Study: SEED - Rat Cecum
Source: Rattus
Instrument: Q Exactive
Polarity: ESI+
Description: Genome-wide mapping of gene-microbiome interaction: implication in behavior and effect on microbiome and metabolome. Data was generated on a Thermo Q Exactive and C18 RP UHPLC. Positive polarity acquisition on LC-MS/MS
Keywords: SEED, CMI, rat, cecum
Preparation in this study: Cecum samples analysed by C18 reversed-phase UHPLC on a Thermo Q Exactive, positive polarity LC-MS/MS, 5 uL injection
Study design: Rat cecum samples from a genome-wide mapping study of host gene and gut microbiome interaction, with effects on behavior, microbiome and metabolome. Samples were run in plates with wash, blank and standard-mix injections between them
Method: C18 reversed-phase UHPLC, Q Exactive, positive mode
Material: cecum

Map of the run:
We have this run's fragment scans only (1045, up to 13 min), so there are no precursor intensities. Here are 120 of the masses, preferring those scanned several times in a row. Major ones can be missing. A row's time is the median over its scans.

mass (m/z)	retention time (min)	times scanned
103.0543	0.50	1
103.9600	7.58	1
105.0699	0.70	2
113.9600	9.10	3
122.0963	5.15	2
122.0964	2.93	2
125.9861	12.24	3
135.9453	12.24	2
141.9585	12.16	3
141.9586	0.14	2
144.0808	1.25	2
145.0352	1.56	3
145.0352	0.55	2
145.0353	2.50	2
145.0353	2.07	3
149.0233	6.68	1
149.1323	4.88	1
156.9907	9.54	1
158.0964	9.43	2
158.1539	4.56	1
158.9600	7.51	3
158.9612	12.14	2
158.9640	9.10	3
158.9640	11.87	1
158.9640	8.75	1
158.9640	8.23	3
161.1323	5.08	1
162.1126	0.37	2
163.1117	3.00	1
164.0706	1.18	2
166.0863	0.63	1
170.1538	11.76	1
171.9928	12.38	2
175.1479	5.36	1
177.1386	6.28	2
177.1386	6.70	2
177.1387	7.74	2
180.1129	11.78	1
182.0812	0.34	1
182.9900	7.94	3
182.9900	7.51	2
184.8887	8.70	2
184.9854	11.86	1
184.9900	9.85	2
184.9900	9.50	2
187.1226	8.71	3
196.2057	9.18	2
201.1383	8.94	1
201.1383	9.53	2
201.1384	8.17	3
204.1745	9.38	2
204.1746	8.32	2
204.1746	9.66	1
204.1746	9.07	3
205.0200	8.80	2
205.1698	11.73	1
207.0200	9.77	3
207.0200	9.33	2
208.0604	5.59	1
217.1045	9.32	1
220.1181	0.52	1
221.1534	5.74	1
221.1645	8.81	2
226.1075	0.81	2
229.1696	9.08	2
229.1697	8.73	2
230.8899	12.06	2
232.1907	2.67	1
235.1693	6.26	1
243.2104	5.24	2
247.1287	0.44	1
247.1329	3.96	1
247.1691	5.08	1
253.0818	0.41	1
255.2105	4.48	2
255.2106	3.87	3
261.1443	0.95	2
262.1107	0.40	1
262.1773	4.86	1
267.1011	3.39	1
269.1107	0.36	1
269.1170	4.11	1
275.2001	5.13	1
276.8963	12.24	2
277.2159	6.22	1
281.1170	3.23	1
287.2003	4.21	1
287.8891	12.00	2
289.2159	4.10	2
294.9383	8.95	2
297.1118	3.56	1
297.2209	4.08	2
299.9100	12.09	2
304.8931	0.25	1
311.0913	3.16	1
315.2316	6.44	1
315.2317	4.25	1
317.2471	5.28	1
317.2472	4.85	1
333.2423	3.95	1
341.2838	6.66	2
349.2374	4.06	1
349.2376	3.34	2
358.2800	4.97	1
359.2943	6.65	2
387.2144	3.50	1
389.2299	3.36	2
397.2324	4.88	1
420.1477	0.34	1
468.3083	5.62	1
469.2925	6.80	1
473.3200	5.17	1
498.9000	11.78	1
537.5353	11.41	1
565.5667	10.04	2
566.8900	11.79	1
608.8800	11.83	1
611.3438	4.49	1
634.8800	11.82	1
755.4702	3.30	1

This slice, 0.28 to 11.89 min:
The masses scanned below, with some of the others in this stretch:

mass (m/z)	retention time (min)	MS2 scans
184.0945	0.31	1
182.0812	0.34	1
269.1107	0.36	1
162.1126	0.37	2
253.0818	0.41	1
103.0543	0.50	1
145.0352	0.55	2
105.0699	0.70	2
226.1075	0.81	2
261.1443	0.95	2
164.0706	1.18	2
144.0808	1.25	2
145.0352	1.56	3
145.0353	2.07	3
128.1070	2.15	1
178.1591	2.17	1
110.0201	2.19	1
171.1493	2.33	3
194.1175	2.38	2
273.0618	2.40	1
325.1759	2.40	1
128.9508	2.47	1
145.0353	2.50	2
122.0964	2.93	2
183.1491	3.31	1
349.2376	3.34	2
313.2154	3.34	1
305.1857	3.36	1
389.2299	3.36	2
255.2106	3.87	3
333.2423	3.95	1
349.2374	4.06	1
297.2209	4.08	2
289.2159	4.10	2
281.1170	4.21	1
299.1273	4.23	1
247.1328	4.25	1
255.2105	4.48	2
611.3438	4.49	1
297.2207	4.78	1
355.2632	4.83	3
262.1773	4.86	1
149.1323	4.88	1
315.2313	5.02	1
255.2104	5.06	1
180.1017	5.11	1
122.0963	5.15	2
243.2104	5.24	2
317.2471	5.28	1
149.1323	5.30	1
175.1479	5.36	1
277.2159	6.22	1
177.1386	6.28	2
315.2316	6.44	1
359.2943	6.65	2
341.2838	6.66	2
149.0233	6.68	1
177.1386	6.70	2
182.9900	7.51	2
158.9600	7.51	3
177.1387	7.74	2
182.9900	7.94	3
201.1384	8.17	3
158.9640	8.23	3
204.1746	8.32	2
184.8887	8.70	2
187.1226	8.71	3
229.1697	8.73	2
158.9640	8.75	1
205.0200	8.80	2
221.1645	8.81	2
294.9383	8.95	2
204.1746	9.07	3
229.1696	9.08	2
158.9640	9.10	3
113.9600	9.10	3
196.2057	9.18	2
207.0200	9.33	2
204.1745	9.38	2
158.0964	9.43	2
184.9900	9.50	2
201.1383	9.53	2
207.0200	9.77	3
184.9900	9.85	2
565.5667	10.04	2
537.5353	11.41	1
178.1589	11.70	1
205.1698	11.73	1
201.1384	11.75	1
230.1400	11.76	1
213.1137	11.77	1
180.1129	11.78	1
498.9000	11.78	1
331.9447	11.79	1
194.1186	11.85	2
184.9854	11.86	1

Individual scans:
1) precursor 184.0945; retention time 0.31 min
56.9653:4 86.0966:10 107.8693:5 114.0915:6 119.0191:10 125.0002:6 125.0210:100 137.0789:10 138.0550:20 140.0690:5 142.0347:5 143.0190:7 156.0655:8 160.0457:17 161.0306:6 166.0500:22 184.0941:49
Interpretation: Tentatively Carnitine, C[N+](C)(C)CC(O)CC(=O)O (C7H15NO3, [M+Na]+). This scan alone may not settle the call. Estimated probability 0.54.
Structure candidates for C7H16NO3 [M+Na]+, most likely first:
  Carnitine, C[N+](C)(C)CC(O)CC(=O)O, p=0.54
  none of these, p=0.46
Peak formulas, by exact mass:
  m/z 86.0966 C5H12N+ (loss of C2H3NaO3)
  m/z 114.0915 C6H12NO+ (loss of CH3NaO2)
  m/z 125.0210 C4H6NaO3+ (loss of C3H9N)
  m/z 140.0690 C5H11NNaO2+ (loss of C2H4O)
  m/z 184.0941 C7H15NNaO3+ (precursor)

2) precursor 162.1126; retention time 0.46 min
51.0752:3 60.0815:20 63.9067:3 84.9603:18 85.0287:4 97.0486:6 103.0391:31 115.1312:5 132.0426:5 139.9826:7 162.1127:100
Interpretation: Appears at about the same time as scan 1, and together they fit one molecule, C7H15NO3, as [M+Na]+ there and [M+H]+ here. So this ion is probably C7H16NO3+.
Peak formulas, by exact mass:
  m/z 60.0815 C3H10N+ (loss of C4H6O3)
  m/z 85.0287 C4H5O2+
  m/z 103.0391 C4H7O3+ (loss of C3H9N)
  m/z 162.1127 C7H16NO3+ (precursor)

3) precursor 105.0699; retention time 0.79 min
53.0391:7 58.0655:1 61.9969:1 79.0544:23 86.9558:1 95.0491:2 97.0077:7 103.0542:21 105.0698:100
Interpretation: The ion is C8H9+. Estimated probability 1.00.
Peak formulas, by exact mass:
  m/z 53.0391 C4H5+ (loss of C4H4)
  m/z 79.0544 C6H7+ (loss of C2H2)
  m/z 105.0698 C8H9+ (precursor)

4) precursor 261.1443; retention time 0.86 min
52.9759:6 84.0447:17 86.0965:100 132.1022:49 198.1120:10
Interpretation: C11H21N2O5+; most likely C11H20N2O5 as [M+H]+. No structure assigned. Estimated probability 0.99.
Structure candidates for C11H20N2O5 [M+H]+, most likely first:
  gamma-Glutamylleucine, CC(C)CC(NC(=O)CCC(N)C(=O)O)C(=O)O, p=0.19
  gamma-Glu-Ile, CCC(C)C(NC(=O)CCC(N)C(=O)O)C(=O)O, p=0.11
  Glu-Leu, CC(C)CC(NC(=O)C(N)CCC(=O)O)C(=O)O, p=0.09
  none of these, p=0.61
Peak formulas, by exact mass:
  m/z 84.0447 C4H6NO+ (loss of C7H15NO4)
  m/z 86.0965 C5H12N+ (loss of C6H9NO5)
  m/z 132.1022 C6H14NO2+ (loss of C5H7NO3)
  m/z 198.1120 C10H16NO3+ (loss of CH5NO2)

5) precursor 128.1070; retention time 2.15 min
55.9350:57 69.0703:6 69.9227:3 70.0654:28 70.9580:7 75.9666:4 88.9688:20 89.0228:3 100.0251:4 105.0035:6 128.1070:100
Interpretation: Best ion formula, uncertain: C7H14NO+.

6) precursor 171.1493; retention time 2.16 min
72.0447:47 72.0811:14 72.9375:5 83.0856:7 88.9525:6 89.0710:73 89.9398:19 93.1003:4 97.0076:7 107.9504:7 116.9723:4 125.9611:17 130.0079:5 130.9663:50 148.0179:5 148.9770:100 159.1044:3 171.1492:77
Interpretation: Best ion formula, uncertain: C9H19N2O+.

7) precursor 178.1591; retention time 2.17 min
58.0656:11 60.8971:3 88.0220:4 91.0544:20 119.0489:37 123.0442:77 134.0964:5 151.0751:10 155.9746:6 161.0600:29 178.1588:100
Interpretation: Best ion formula, uncertain: C12H20N+. This scan alone may not settle the call.

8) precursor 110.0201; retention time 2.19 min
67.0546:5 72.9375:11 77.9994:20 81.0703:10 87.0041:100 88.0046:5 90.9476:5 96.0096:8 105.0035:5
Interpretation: Likely inorganic or metal-containing ion. This scan alone may not settle the call. Estimated probability 0.90.

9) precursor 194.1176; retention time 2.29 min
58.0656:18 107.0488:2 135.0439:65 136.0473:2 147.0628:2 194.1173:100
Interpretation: Tentatively (4-carboxyphenyl)methyl-trimethylazanium, C[N+](C)(C)Cc1ccc(C(=O)O)cc1 (C11H16NO2, [M]+). Estimated probability 0.58.
Structure candidates for C11H16NO2 [M]+, most likely first:
  (4-carboxyphenyl)methyl-trimethylazanium, C[N+](C)(C)Cc1ccc(C(=O)O)cc1, p=0.58
  (3-carboxyphenyl)methyl-trimethylazanium, C[N+](C)(C)Cc1cccc(C(=O)O)c1, p=0.06
  none of these, p=0.36
Peak formulas, by exact mass:
  m/z 58.0656 C3H8N+ (loss of C8H8O2)
  m/z 135.0439 C8H7O2+ (loss of C3H9N)
  m/z 194.1173 C11H16NO2+ (precursor)

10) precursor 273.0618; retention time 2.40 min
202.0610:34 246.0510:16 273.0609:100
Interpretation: C12H9N4O4+; most likely C12H8N4O4 as [M+H]+. No structure assigned. Estimated probability 0.72.
Peak formulas, by exact mass:
  m/z 202.0610 C10H8N3O2+ (loss of C2HNO2)
  m/z 246.0510 C11H8N3O4+ (loss of HCN)
  m/z 273.0609 C12H9N4O4+ (precursor)

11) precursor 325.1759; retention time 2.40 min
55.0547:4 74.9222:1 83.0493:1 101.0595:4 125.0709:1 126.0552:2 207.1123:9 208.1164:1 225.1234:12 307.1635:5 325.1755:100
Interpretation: Best ion formula, uncertain: C16H25N2O5+. This scan alone may not settle the call. Estimated probability 0.78.
Peak formulas, by exact mass:
  m/z 55.0547 C4H7+
  m/z 83.0493 C5H7O+
  m/z 101.0595 C5H9O2+
  m/z 125.0709 C6H9N2O+
  m/z 126.0552 C6H8NO2+ (loss of C10H17NO3)
  m/z 207.1123 C11H15N2O2+ (loss of C5H10O3)
  m/z 225.1234 C11H17N2O3+ (loss of C5H8O2)
  m/z 325.1755 C16H25N2O5+ (precursor)

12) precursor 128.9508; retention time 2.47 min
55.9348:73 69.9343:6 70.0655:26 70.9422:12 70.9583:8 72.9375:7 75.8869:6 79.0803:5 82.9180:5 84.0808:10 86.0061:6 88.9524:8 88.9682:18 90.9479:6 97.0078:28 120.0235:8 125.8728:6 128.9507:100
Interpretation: Likely inorganic or metal-containing ion. Estimated probability 0.80.

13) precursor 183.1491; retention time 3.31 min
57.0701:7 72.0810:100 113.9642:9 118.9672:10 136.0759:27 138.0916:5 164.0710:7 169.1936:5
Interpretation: The ion is C10H19N2O+. Estimated probability 0.98.
Peak formulas, by exact mass:
  m/z 57.0701 C4H9+ (loss of C6H10N2O)
  m/z 72.0810 C4H10N+ (loss of C6H9NO)
  m/z 138.0916 C8H12NO+ (loss of C2H7N)

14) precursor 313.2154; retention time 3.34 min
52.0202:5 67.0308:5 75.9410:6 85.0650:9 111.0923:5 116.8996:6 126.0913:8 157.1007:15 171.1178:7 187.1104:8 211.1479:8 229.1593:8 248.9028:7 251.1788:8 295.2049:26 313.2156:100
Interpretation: Best ion formula, uncertain: C21H29O2+. Estimated probability 0.90.
Structure candidates, most likely first:
  dydrogesterone, CC(=O)C1CCC2C3C=CC4=CC(=O)CCC4(C)C3CCC12C as [M+H]+, p=0.34
  6beta-hydroxyprogesterone, CC(=O)C1CCC2C3CC(O)C4=CC(=O)CCC4(C)C3CCC12C as [M+H-H2O]+, p=0.10
  CC1(C)CC2(C)C(=CC1=O)C=CC1C3CCC(=O)C3(C)CCC12 as [M+H]+, p=0.03
  none of these, p=0.53
Peak formulas, by exact mass:
  m/z 85.0650 C5H9O+
  m/z 157.1007 C12H13+ (loss of C9H16O2)
  m/z 211.1479 C16H19+ (loss of C5H10O2)
  m/z 229.1593 C16H21O+ (loss of C5H8O)
  m/z 251.1788 C19H23+ (loss of C2H6O2)
  m/z 295.2049 C21H27O+ (loss of H2O)
  m/z 313.2156 C21H29O2+ (precursor)

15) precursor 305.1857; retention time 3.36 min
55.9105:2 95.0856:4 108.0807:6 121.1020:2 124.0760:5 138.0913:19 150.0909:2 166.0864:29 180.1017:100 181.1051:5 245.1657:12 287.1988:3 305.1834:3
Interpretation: The ion is C17H25N2O3+. Estimated probability 0.98.
Peak formulas, by exact mass:
  m/z 108.0807 C7H10N+ (loss of C10H15NO3)
  m/z 124.0760 C7H10NO+ (loss of C10H15NO2)
  m/z 138.0913 C8H12NO+ (loss of C9H13NO2)
  m/z 166.0864 C9H12NO2+ (loss of C8H13NO)
  m/z 180.1017 C10H14NO2+ (loss of C7H11NO)
  m/z 245.1657 C15H21N2O+ (loss of C2H4O2)
  m/z 305.1834 C17H25N2O3+ (precursor)

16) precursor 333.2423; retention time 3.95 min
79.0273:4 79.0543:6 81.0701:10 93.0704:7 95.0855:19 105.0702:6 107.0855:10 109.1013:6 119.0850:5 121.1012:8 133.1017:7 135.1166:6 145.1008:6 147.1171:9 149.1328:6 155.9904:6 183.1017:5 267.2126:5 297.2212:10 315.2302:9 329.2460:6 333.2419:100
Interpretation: The ion is C21H33O3+. Estimated probability 1.00.
Structure candidates for C21H32O3 [M+H]+, most likely first:
  5beta-dihydrodeoxycorticosterone, CC12CCC(=O)CC1CCC1C2CCC2(C)C(C(=O)CO)CCC12, p=0.19
  oxymetholone, CC12CC(=CO)C(=O)CC1CCC1C2CCC2(C)C1CCC2(C)O, p=0.11
  C#CC1(O)CCC2C3CCC4CC(O)C(O)CC4(C)C3CCC21C, p=0.07
  Alfaxalone, CC(=O)C1CCC2C3CCC4CC(O)CCC4(C)C3C(=O)CC12C, p=0.06
  COC(=O)C1CCC2C3CCC4CC(O)CCC4(C)C3C=CC12C, p=0.05
  none of these, p=0.52
Peak formulas, by exact mass:
  m/z 79.0543 C6H7+
  m/z 81.0701 C6H9+
  m/z 93.0704 C7H9+
  m/z 95.0855 C7H11+
  m/z 105.0702 C8H9+
  m/z 107.0855 C8H11+
  m/z 109.1013 C8H13+
  m/z 119.0850 C9H11+
  m/z 121.1012 C9H13+
  m/z 133.1017 C10H13+
  m/z 135.1166 C10H15+ (loss of C11H18O3)
  m/z 145.1008 C11H13+ (loss of C10H20O3)
  m/z 147.1171 C11H15+ (loss of C10H18O3)
  m/z 149.1328 C11H17+ (loss of C10H16O3)
  m/z 183.1017 C10H15O3+ (loss of C11H18)
  m/z 297.2212 C21H29O+ (loss of 2 H2O)
  m/z 333.2419 C21H33O3+ (precursor)

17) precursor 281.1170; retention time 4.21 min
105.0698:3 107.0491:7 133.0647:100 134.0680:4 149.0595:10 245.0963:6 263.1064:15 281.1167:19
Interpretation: The ion is C18H17O3+. Estimated probability 0.98. Class: Furanoid lignans.
Peak formulas, by exact mass:
  m/z 107.0491 C7H7O+ (loss of C11H10O2)
  m/z 133.0647 C9H9O+ (loss of C9H8O2)
  m/z 149.0595 C9H9O2+ (loss of C9H8O)
  m/z 245.0963 C18H13O+ (loss of 2 H2O)
  m/z 263.1064 C18H15O2+ (loss of H2O)
  m/z 281.1167 C18H17O3+ (precursor)

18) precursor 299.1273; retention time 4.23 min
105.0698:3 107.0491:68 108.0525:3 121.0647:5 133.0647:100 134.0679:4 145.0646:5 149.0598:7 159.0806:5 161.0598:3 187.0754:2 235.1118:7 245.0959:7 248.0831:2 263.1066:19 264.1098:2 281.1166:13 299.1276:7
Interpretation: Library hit: Enterolactone; C18H18O4; [M+H]+; O=C1OCC(Cc2cccc(O)c2)C1Cc1cccc(O)c1.
Peak formulas, by exact mass:
  m/z 105.0698 C8H9+ (loss of C10H10O4)
  m/z 107.0491 C7H7O+ (piece *Cc1cccc(O)c1)
  m/z 121.0647 C8H9O+ (loss of C10H10O3)
  m/z 133.0647 C9H9O+ (loss of C9H10O3)
  m/z 145.0646 C10H9O+ (loss of C8H10O3)
  m/z 149.0598 C9H9O2+ (loss of C9H10O2)
  m/z 159.0806 C11H11O+ (loss of C7H8O3)
  m/z 161.0598 C10H9O2+ (loss of C8H10O2)
  m/z 187.0754 C12H11O2+ (loss of C6H8O2)
  m/z 235.1118 C17H15O+ (loss of CH2O2 + H2O)
  m/z 245.0959 C18H13O+ (loss of 3 H2O)
  m/z 263.1066 C18H15O2+ (loss of 2 H2O)
  m/z 281.1166 C18H17O3+ (loss of H2O)
  m/z 299.1276 C18H19O4+ (precursor)

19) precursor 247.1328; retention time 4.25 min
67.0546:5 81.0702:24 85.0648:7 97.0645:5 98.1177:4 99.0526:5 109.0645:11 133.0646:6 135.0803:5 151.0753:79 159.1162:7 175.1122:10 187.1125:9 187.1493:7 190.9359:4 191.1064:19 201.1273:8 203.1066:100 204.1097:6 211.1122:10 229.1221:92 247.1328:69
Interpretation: The ion is C15H19O3+. Estimated probability 1.00.
Peak formulas, by exact mass:
  m/z 67.0546 C5H7+ (loss of C10H12O3)
  m/z 81.0702 C6H9+ (loss of C9H10O3)
  m/z 85.0648 C5H9O+ (loss of C10H10O2)
  m/z 97.0645 C6H9O+ (loss of C9H10O2)
  m/z 109.0645 C7H9O+ (loss of C8H10O2)
  m/z 133.0646 C9H9O+ (loss of C6H10O2)
  m/z 135.0803 C9H11O+ (loss of C6H8O2)
  m/z 151.0753 C9H11O2+ (loss of C6H8O)
  m/z 159.1162 C12H15+ (loss of C3H4O3)
  m/z 175.1122 C12H15O+ (loss of C3H4O2)
  m/z 187.1125 C13H15O+ (loss of C2H4O2)
  m/z 191.1064 C12H15O2+ (loss of C3H4O)
  m/z 201.1273 C14H17O+ (loss of CH2O2)
  m/z 203.1066 C13H15O2+ (loss of C2H4O)
  m/z 211.1122 C15H15O+ (loss of 2 H2O)
  m/z 229.1221 C15H17O2+ (loss of H2O)
  m/z 247.1328 C15H19O3+ (precursor)

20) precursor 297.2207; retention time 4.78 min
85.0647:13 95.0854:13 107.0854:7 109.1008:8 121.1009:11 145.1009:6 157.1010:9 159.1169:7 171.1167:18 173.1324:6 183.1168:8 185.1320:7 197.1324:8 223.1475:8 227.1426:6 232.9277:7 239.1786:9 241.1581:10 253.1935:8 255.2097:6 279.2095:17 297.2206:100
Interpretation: The ion is C21H29O+. Estimated probability 0.96.
Peak formulas, by exact mass:
  m/z 85.0647 C5H9O+
  m/z 95.0854 C7H11+
  m/z 107.0854 C8H11+ (loss of C13H18O)
  m/z 109.1008 C8H13+ (loss of C13H16O)
  m/z 121.1009 C9H13+ (loss of C12H16O)
  m/z 145.1009 C11H13+ (loss of C10H16O)
  m/z 157.1010 C12H13+ (loss of C9H16O)
  m/z 159.1169 C12H15+ (loss of C9H14O)
  m/z 171.1167 C13H15+ (loss of C8H14O)
  m/z 173.1324 C13H17+ (loss of C8H12O)
  m/z 183.1168 C14H15+ (loss of C7H14O)
  m/z 185.1320 C14H17+ (loss of C7H12O)
  m/z 197.1324 C15H17+ (loss of C6H12O)
  m/z 223.1475 C17H19+ (loss of C4H10O)
  m/z 227.1426 C16H19O+ (loss of C5H10)
  m/z 239.1786 C18H23+ (loss of C3H6O)
  m/z 241.1581 C17H21O+ (loss of C4H8)
  m/z 297.2206 C21H29O+ (precursor)

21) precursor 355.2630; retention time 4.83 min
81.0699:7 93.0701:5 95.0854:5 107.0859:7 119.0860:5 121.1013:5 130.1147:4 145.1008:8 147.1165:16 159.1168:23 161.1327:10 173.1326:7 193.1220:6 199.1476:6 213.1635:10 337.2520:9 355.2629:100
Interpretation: The ion is C24H35O2+. Estimated probability 1.00.
Peak formulas, by exact mass:
  m/z 81.0699 C6H9+
  m/z 93.0701 C7H9+
  m/z 95.0854 C7H11+
  m/z 107.0859 C8H11+
  m/z 119.0860 C9H11+
  m/z 121.1013 C9H13+
  m/z 145.1008 C11H13+
  m/z 147.1165 C11H15+
  m/z 159.1168 C12H15+ (loss of C12H20O2)
  m/z 161.1327 C12H17+ (loss of C12H18O2)
  m/z 173.1326 C13H17+ (loss of C11H18O2)
  m/z 193.1220 C12H17O2+ (loss of C12H18)
  m/z 199.1476 C15H19+ (loss of C9H16O2)
  m/z 213.1635 C16H21+ (loss of C8H14O2)
  m/z 337.2520 C24H33O+ (loss of H2O)
  m/z 355.2629 C24H35O2+ (precursor)

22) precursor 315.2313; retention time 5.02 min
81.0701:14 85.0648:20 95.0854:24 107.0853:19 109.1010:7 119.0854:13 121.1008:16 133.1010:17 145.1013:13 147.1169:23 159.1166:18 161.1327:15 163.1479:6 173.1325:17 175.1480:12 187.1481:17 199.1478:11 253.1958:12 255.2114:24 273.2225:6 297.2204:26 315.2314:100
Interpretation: The ion is C21H31O2+. Estimated probability 1.00.
Structure candidates, most likely first:
  5beta-pregn-11-ene-3,20-dione, CC(=O)C1CCC2C3CCC4CC(=O)CCC4(C)C3C=CC12C as [M+H]+, p=0.37
  5beta-dihydrodeoxycorticosterone, CC12CCC(=O)CC1CCC1C2CCC2(C)C(C(=O)CO)CCC12 as [M+H-H2O]+, p=0.04
  none of these, p=0.59
Peak formulas, by exact mass:
  m/z 81.0701 C6H9+
  m/z 85.0648 C5H9O+
  m/z 95.0854 C7H11+
  m/z 107.0853 C8H11+
  m/z 109.1010 C8H13+
  m/z 119.0854 C9H11+ (loss of C12H20O2)
  m/z 121.1008 C9H13+ (loss of C12H18O2)
  m/z 133.1010 C10H13+ (loss of C11H18O2)
  m/z 145.1013 C11H13+ (loss of C10H18O2)
  m/z 147.1169 C11H15+ (loss of C10H16O2)
  m/z 159.1166 C12H15+ (loss of C9H16O2)
  m/z 161.1327 C12H17+ (loss of C9H14O2)
  m/z 163.1479 C12H19+ (loss of C9H12O2)
  m/z 173.1325 C13H17+ (loss of C8H14O2)
  m/z 175.1480 C13H19+ (loss of C8H12O2)
  m/z 187.1481 C14H19+ (loss of C7H12O2)
  m/z 199.1478 C15H19+ (loss of C6H12O2)
  m/z 253.1958 C19H25+ (loss of C2H6O2)
  m/z 255.2114 C19H27+ (loss of C2H4O2)
  m/z 297.2204 C21H29O+ (loss of H2O)
  m/z 315.2314 C21H31O2+ (precursor)

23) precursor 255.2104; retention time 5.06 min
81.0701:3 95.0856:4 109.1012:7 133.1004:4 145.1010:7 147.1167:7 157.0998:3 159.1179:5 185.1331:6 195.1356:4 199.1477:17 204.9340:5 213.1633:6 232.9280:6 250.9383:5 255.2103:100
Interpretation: The ion is C19H27+. Estimated probability 0.96.
Peak formulas, by exact mass:
  m/z 81.0701 C6H9+ (loss of C13H18)
  m/z 95.0856 C7H11+ (loss of C12H16)
  m/z 109.1012 C8H13+ (loss of C11H14)
  m/z 133.1004 C10H13+ (loss of C9H14)
  m/z 145.1010 C11H13+ (loss of C8H14)
  m/z 147.1167 C11H15+ (loss of C8H12)
  m/z 185.1331 C14H17+ (loss of C5H10)
  m/z 199.1477 C15H19+ (loss of C4H8)
  m/z 213.1633 C16H21+ (loss of C3H6)
  m/z 255.2103 C19H27+ (precursor)

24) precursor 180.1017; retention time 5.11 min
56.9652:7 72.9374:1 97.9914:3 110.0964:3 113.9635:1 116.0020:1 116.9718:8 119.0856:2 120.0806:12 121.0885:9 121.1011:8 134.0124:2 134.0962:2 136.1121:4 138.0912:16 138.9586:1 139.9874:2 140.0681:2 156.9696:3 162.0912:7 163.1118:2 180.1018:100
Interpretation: The ion is C10H14NO2+. Estimated probability 0.99.
Peak formulas, by exact mass:
  m/z 110.0964 C7H12N+ (loss of C3H2O2)
  m/z 119.0856 C9H11+ (loss of CH3NO2)
  m/z 120.0806 C8H10N+ (loss of C2H4O2)
  m/z 121.0885 C8H11N+•
  m/z 121.1011 C9H13+ (loss of CHNO2)
  m/z 134.0962 C9H12N+ (loss of CH2O2)
  m/z 136.1121 C9H14N+ (loss of CO2)
  m/z 138.0912 C8H12NO+ (loss of C2H2O)
  m/z 162.0912 C10H12NO+ (loss of H2O)
  m/z 180.1018 C10H14NO2+ (precursor)

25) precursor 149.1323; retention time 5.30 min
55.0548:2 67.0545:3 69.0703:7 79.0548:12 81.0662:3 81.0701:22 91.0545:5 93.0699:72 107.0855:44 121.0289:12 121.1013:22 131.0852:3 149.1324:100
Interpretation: The ion is C11H17+. Estimated probability 1.00.
Peak formulas, by exact mass:
  m/z 67.0545 C5H7+ (loss of C6H10)
  m/z 69.0703 C5H9+ (loss of C6H8)
  m/z 79.0548 C6H7+ (loss of C5H10)
  m/z 81.0701 C6H9+ (loss of C5H8)
  m/z 91.0545 C7H7+ (loss of C4H10)
  m/z 93.0699 C7H9+ (loss of C4H8)
  m/z 107.0855 C8H11+ (loss of C3H6)
  m/z 121.1013 C9H13+ (loss of C2H4)
  m/z 149.1324 C11H17+ (precursor)

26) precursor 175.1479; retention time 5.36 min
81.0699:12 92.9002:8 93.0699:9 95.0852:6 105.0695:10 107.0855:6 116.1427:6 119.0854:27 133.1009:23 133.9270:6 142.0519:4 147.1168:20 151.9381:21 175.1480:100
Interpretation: The ion is C13H19+. Estimated probability 1.00.
Peak formulas, by exact mass:
  m/z 81.0699 C6H9+ (loss of C7H10)
  m/z 93.0699 C7H9+ (loss of C6H10)
  m/z 95.0852 C7H11+ (loss of C6H8)
  m/z 105.0695 C8H9+ (loss of C5H10)
  m/z 107.0855 C8H11+ (loss of C5H8)
  m/z 119.0854 C9H11+ (loss of C4H8)
  m/z 133.1009 C10H13+ (loss of C3H6)
  m/z 147.1168 C11H15+ (loss of C2H4)
  m/z 175.1480 C13H19+ (precursor)

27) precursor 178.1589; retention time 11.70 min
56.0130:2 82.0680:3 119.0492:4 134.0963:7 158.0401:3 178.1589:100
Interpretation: C12H20N+; most likely C12H19N as [M+H]+. No structure assigned.

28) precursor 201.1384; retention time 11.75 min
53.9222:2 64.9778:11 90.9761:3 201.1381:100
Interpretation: Best ion formula, uncertain: C13H17N2+. This scan alone may not settle the call.

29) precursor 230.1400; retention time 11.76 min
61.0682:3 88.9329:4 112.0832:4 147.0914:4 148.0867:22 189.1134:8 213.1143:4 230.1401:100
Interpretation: Best ion formula, uncertain: C12H16N5+. Estimated probability 0.85.
Peak formulas, by exact mass:
  m/z 147.0914 C9H11N2+ (loss of C3H5N3)
  m/z 148.0867 C8H10N3+ (loss of C4H6N2)
  m/z 189.1134 C10H13N4+ (loss of C2H3N)
  m/z 213.1143 C12H13N4+ (loss of NH3)
  m/z 230.1401 C12H16N5+ (precursor)

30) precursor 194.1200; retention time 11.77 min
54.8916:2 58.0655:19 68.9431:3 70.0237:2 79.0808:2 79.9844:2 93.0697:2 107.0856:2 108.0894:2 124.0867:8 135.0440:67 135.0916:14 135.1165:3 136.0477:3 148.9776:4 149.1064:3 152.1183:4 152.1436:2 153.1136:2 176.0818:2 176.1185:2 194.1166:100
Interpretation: C11H16NO2+; most likely C11H15NO2 as [M+H]+. No structure assigned. Estimated probability 0.85.
Peak formulas, by exact mass:
  m/z 58.0655 C3H8N+ (loss of C8H8O2)
  m/z 135.0440 C8H7O2+ (loss of C3H9N)
  m/z 135.1165 C10H15+ (loss of CHNO2)
  m/z 194.1166 C11H16NO2+ (precursor)

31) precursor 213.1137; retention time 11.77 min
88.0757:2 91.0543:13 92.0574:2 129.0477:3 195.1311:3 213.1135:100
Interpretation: C12H13N4+; most likely C12H12N4 as [M+H]+. No structure assigned. This scan alone may not settle the call. Estimated probability 0.78.
Peak formulas, by exact mass:
  m/z 91.0543 C7H7+ (loss of C5H6N4)
  m/z 213.1135 C12H13N4+ (precursor)

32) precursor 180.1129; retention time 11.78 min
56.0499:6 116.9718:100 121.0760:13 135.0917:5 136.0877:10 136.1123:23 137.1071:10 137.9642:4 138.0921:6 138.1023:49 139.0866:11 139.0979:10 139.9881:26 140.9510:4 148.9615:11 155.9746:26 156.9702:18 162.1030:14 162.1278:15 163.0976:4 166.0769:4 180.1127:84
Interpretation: Best ion formula, uncertain: C9H14N3O+.

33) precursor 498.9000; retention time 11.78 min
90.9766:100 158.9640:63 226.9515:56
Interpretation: Likely salt cluster ion. Estimated probability 0.96.

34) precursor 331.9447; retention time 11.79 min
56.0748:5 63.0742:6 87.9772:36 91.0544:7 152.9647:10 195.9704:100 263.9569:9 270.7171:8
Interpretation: Likely inorganic or metal-containing ion. Estimated probability 0.80.

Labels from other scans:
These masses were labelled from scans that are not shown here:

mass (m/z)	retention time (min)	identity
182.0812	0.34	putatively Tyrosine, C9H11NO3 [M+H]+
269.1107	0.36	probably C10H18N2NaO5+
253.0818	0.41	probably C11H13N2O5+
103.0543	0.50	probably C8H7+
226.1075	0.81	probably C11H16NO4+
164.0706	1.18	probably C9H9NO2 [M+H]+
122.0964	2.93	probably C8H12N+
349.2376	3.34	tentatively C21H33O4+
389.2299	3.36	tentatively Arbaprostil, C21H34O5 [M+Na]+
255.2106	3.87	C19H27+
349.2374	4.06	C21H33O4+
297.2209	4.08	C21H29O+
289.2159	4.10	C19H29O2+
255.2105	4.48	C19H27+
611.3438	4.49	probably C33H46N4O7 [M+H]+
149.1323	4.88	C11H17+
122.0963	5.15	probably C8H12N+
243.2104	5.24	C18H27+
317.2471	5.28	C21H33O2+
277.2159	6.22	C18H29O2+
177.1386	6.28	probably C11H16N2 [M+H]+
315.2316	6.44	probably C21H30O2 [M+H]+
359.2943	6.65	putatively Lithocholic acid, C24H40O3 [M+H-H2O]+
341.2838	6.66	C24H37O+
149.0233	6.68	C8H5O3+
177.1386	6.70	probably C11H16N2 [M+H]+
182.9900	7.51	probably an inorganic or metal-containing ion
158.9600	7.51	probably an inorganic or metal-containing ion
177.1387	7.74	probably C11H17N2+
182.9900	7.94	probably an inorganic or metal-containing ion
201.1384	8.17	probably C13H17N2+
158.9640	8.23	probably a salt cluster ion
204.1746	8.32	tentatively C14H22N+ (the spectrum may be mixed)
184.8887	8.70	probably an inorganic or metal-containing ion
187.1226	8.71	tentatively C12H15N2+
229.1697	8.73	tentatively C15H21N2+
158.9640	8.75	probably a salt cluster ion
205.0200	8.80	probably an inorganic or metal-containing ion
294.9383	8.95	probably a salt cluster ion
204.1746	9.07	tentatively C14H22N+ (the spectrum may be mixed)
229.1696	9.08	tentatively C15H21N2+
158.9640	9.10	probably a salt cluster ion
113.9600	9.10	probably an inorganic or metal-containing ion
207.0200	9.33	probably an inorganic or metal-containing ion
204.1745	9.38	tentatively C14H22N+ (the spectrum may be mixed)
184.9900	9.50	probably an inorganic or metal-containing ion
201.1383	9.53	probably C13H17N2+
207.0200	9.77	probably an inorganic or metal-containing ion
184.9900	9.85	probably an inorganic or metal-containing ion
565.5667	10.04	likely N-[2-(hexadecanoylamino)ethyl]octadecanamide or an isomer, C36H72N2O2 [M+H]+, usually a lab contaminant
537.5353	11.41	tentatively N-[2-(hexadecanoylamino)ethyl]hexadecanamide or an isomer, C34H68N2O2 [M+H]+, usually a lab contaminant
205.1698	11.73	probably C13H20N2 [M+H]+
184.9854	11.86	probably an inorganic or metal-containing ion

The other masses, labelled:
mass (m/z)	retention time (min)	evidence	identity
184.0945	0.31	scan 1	tentatively Carnitine, C7H15NO3 [M+Na]+
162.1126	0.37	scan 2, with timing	probably [M+H]+ of the molecule that gives 184.0945 (tentatively Carnitine)
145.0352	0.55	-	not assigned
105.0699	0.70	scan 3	C8H9+
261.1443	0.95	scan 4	probably C11H20N2O5 [M+H]+
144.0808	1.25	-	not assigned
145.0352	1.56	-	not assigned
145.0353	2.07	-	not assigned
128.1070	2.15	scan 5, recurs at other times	tentatively C7H14NO+ (perhaps background, or a peak's tail)
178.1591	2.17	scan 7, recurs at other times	tentatively C12H20N+ (perhaps background, or a peak's tail)
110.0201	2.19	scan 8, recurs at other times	probably an inorganic or metal-containing ion (perhaps background, or a peak's tail)
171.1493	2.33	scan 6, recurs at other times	tentatively C9H19N2O+ (perhaps background, or a peak's tail)
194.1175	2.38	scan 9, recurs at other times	tentatively (4-carboxyphenyl)methyl-trimethylazanium, C11H16NO2 [M]+, usually a lab contaminant (perhaps background, or a peak's tail)
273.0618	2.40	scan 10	probably C12H8N4O4 [M+H]+
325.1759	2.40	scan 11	tentatively C16H25N2O5+
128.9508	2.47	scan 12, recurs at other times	probably an inorganic or metal-containing ion (perhaps background, or a peak's tail)
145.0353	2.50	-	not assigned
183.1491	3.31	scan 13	C10H19N2O+
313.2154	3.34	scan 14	tentatively C21H29O2+
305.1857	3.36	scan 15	C17H25N2O3+
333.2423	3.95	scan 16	C21H33O3+
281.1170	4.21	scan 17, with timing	probably [M+H-H2O]+ of the molecule that gives 299.1273 (putatively Enterolactone)
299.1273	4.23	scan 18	putatively Enterolactone, C18H18O4 [M+H]+
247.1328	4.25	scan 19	C15H19O3+
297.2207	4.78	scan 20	C21H29O+
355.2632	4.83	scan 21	C24H35O2+
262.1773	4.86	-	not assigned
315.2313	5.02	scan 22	C21H31O2+
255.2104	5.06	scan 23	C19H27+
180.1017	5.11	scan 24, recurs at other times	C10H14NO2+ (perhaps background, or a peak's tail)
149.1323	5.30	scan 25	C11H17+
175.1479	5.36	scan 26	C13H19+
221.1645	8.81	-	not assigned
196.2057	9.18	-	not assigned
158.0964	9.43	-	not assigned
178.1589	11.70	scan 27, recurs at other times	probably C12H19N [M+H]+ (perhaps background, or a peak's tail)
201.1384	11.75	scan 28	tentatively C13H17N2+
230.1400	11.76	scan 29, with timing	probably [M+NH4]+ of the molecule that gives 213.1137 (C12H12N4)
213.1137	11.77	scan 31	probably C12H12N4 [M+H]+
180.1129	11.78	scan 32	tentatively C9H14N3O+
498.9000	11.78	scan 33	probably a salt cluster ion
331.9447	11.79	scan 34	probably an inorganic or metal-containing ion
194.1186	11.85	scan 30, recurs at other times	probably C11H15NO2 [M+H]+ (perhaps background, or a peak's tail)

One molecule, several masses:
- At 0.31 min, 2 masses probably come from one molecule, tentatively Carnitine (C7H15NO3): 184.0945 [M+Na]+ and 162.1126 [M+H]+.
- At 4.23 min, 2 masses probably come from one molecule, putatively Enterolactone (C18H18O4): 299.1273 [M+H]+ and 281.1170 [M+H-H2O]+.
- At 11.77 min, 2 masses probably come from one molecule, C12H12N4: 213.1137 [M+H]+ and 230.1400 [M+NH4]+.